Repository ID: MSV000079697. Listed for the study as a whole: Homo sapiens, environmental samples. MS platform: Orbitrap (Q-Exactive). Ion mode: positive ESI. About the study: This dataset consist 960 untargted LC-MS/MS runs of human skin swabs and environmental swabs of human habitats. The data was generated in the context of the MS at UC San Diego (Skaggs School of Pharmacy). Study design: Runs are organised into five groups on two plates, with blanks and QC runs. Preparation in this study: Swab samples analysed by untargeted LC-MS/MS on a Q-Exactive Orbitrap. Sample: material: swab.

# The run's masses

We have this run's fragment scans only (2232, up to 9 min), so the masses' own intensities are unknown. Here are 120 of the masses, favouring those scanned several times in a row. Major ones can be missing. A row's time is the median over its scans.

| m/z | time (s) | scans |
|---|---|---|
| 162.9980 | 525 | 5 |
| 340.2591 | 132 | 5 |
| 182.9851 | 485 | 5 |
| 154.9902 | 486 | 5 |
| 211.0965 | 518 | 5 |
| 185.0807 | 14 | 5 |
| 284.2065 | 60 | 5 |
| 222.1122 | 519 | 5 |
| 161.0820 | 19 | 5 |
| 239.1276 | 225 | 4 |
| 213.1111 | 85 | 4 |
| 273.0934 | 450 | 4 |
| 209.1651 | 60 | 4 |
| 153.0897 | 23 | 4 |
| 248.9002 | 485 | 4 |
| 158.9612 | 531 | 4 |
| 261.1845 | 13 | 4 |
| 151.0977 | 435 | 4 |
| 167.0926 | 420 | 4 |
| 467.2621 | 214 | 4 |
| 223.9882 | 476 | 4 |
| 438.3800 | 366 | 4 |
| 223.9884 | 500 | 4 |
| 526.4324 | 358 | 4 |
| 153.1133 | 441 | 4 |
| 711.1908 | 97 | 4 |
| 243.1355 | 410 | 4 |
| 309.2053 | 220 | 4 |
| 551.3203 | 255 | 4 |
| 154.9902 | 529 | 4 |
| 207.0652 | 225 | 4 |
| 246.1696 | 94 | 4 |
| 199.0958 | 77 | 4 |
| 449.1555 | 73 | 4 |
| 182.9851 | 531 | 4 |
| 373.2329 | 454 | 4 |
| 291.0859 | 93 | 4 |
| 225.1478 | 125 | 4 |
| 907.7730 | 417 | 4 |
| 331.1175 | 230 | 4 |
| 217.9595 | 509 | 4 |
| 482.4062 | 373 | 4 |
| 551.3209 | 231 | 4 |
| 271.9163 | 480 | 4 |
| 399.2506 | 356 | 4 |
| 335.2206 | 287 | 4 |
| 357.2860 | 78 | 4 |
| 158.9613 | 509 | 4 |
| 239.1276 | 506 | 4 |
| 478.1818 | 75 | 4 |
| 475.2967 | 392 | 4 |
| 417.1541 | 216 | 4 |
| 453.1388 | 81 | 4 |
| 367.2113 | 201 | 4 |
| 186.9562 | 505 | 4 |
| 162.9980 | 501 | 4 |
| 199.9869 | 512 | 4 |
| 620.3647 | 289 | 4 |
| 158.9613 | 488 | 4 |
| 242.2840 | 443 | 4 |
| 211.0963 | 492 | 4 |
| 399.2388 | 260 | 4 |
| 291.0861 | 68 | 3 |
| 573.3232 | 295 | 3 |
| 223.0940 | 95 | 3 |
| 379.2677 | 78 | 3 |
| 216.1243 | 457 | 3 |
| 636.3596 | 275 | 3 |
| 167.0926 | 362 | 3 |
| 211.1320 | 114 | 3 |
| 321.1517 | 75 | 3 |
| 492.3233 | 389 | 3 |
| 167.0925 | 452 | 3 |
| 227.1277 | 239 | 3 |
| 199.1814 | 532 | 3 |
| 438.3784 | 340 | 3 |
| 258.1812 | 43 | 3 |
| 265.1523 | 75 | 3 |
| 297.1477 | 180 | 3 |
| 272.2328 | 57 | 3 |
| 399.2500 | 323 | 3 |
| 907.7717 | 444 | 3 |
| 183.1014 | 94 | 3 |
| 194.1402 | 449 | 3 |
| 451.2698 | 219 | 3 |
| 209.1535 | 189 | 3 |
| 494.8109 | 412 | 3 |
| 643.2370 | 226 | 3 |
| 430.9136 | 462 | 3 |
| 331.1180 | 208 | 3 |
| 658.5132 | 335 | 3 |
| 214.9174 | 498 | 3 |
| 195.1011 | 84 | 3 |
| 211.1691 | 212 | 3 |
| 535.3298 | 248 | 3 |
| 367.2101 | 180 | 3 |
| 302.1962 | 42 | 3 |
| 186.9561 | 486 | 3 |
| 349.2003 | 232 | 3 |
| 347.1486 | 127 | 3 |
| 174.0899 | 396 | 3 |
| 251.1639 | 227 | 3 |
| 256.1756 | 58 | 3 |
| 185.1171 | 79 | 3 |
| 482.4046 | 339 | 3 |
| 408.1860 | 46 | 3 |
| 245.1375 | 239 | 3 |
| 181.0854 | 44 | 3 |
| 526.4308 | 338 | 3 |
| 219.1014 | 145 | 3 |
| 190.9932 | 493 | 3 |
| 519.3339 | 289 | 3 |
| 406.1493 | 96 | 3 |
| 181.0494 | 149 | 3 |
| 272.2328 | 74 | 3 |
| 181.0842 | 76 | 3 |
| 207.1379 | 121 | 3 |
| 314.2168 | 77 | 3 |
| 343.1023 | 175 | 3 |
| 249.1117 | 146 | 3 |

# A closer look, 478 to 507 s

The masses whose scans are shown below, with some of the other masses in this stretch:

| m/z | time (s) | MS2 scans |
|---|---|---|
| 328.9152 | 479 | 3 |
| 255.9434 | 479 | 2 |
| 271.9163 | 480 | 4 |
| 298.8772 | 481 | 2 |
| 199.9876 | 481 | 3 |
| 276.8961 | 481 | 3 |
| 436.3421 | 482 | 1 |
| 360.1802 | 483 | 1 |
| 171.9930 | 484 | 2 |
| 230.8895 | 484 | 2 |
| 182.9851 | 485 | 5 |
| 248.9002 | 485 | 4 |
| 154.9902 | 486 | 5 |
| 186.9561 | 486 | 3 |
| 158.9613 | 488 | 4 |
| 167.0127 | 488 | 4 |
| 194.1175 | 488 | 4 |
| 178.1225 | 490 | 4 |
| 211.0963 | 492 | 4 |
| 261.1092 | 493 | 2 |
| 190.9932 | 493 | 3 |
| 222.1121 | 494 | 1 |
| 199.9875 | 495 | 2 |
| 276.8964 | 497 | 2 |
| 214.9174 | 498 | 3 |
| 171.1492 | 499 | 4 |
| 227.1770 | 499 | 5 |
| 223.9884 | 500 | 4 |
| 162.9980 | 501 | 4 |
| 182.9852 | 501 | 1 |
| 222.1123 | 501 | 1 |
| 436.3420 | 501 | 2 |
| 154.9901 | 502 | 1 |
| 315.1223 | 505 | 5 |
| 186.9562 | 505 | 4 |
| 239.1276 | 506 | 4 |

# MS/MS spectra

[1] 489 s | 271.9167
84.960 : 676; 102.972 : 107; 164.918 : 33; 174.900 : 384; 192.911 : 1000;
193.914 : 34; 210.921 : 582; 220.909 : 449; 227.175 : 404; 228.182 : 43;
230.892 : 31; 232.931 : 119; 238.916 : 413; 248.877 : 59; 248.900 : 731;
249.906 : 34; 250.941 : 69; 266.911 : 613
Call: Reads as inorganic or metal-containing ion.

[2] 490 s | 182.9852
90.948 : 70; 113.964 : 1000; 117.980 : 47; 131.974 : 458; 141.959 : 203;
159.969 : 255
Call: Reads as inorganic or metal-containing ion.

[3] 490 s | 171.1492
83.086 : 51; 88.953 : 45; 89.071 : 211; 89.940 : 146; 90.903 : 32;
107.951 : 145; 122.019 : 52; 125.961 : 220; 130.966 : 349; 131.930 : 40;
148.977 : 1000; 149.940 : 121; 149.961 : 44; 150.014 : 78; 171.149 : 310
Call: Tentative composition C9H19N2O+. The call may need more than this one scan. Much of the strong signal is not assigned to this ion.

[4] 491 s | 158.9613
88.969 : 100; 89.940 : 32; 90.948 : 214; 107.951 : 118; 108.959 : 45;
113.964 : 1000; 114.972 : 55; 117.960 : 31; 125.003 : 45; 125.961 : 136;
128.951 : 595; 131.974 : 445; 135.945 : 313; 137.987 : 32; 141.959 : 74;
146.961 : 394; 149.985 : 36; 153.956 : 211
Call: Reads as inorganic or metal-containing ion.

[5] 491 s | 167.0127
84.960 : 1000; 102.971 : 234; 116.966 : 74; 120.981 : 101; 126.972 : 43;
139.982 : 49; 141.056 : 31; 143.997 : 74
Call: Reads as inorganic or metal-containing ion.

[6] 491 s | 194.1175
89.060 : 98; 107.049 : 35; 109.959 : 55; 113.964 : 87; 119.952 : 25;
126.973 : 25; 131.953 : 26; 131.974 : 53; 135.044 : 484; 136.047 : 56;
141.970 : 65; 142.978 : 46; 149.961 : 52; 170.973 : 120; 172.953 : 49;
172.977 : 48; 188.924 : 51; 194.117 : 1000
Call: Tentative composition C11H16NO2+.

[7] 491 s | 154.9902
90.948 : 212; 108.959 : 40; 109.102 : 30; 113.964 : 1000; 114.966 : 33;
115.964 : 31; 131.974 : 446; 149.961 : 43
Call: Reads as inorganic or metal-containing ion.

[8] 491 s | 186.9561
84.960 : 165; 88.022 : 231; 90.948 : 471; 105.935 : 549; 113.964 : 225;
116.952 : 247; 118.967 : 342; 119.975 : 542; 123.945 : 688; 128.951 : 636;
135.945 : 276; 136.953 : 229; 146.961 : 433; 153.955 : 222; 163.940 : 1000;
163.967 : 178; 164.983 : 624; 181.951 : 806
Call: Reads as inorganic or metal-containing ion.

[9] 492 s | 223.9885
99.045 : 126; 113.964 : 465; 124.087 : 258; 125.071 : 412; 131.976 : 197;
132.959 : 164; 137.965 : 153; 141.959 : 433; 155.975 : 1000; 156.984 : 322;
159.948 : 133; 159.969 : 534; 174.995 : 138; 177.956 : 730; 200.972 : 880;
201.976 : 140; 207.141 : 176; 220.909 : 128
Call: Reads as inorganic or metal-containing ion.

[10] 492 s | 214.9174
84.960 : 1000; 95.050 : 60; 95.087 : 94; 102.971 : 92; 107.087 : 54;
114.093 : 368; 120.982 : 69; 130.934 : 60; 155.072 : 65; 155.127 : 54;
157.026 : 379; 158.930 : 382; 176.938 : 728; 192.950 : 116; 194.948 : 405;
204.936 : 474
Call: Reads as inorganic or metal-containing ion.

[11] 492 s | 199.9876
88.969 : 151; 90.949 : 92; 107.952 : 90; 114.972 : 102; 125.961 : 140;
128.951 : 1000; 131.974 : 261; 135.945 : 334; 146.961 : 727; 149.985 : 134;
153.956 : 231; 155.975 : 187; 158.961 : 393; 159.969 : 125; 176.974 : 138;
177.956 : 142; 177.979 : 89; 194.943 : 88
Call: Reads as inorganic or metal-containing ion.

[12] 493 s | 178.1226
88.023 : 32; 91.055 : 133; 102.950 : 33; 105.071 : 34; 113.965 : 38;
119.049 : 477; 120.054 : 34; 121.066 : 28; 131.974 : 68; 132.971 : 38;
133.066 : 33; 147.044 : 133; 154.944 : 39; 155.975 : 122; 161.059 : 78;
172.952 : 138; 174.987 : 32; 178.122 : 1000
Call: Tentative composition C11H16NO+.
Peak formulas, by exact mass:
- 178.122 precursor
- 119.049 C8H7O+ (C3H9N lost)
- 91.055 C7H7+ (C4H9NO lost)

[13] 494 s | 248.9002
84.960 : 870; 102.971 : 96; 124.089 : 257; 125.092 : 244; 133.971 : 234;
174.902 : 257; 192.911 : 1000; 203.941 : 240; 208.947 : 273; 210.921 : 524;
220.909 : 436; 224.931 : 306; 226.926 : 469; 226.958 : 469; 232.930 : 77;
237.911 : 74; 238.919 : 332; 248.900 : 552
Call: Reads as inorganic or metal-containing ion.

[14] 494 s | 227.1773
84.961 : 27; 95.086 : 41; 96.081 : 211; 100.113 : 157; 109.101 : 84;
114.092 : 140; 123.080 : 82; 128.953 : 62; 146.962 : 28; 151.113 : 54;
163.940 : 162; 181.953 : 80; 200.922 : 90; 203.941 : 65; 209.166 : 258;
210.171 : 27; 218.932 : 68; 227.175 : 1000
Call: Tentative composition C12H23N2O2+.
Peak formulas, by exact mass:
- 227.175 precursor
- 209.166 C12H21N2O+ (H2O lost)
- 114.092 C6H12NO+
- 109.101 C8H13+
- 100.113 C6H14N+
- 96.081 C6H10N+
- 95.086 C7H11+

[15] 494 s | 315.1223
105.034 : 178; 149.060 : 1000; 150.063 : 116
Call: Likely Diethylene glycol dibenzoate, O=C(OCCOCCOC(=O)c1ccccc1)c1ccccc1 or a close isomer (C18H18O5, [M+H]+).
Peak formulas, by exact mass:
- 149.060 C9H9O2+
- 105.034 C7H5O+
Structure candidates for C18H18O5 [M+H]+, most likely first:
- Diethylene glycol dibenzoate, O=C(OCCOCCOC(=O)c1ccccc1)c1ccccc1 (0.42)
- something else (0.58)

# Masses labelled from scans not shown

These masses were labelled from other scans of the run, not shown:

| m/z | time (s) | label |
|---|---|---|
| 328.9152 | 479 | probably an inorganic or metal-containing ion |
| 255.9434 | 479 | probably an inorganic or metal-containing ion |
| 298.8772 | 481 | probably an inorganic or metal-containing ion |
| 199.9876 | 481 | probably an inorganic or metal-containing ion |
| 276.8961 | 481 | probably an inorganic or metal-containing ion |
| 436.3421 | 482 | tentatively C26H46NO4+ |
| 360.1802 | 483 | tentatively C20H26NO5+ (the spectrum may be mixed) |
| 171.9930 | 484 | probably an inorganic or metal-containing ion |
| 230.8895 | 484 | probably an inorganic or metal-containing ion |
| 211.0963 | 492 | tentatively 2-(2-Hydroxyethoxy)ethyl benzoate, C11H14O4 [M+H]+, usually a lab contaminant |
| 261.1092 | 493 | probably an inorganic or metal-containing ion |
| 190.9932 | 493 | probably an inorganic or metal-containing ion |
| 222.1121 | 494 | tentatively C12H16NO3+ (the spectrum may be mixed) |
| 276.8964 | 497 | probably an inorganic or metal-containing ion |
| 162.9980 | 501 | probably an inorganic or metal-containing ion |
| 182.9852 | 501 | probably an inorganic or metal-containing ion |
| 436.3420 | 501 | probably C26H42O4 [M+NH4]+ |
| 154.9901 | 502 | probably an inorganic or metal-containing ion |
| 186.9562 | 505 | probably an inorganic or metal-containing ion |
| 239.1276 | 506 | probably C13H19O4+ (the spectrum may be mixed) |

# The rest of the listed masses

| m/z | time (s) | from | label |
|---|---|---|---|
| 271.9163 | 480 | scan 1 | probably an inorganic or metal-containing ion |
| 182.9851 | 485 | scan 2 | probably an inorganic or metal-containing ion |
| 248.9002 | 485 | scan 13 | probably an inorganic or metal-containing ion |
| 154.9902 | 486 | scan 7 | probably an inorganic or metal-containing ion |
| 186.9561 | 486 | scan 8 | probably an inorganic or metal-containing ion |
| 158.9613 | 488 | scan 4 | probably an inorganic or metal-containing ion |
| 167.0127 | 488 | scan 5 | probably an inorganic or metal-containing ion |
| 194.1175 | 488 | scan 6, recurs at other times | tentatively C11H16NO2+ (perhaps background, or a peak's tail) |
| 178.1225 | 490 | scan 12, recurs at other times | tentatively C11H16NO+ (perhaps background, or a peak's tail) |
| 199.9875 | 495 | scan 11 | probably an inorganic or metal-containing ion |
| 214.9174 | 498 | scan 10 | probably an inorganic or metal-containing ion |
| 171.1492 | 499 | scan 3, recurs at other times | tentatively C9H19N2O+ (the spectrum may be mixed) (perhaps background, or a peak's tail) |
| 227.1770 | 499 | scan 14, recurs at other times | tentatively C12H23N2O2+ (perhaps background, or a peak's tail) |
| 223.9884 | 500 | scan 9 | probably an inorganic or metal-containing ion |
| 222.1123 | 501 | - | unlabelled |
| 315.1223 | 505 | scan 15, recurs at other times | likely Diethylene glycol dibenzoate or an isomer, C18H18O5 [M+H]+, usually a lab contaminant (perhaps background, or a peak's tail) |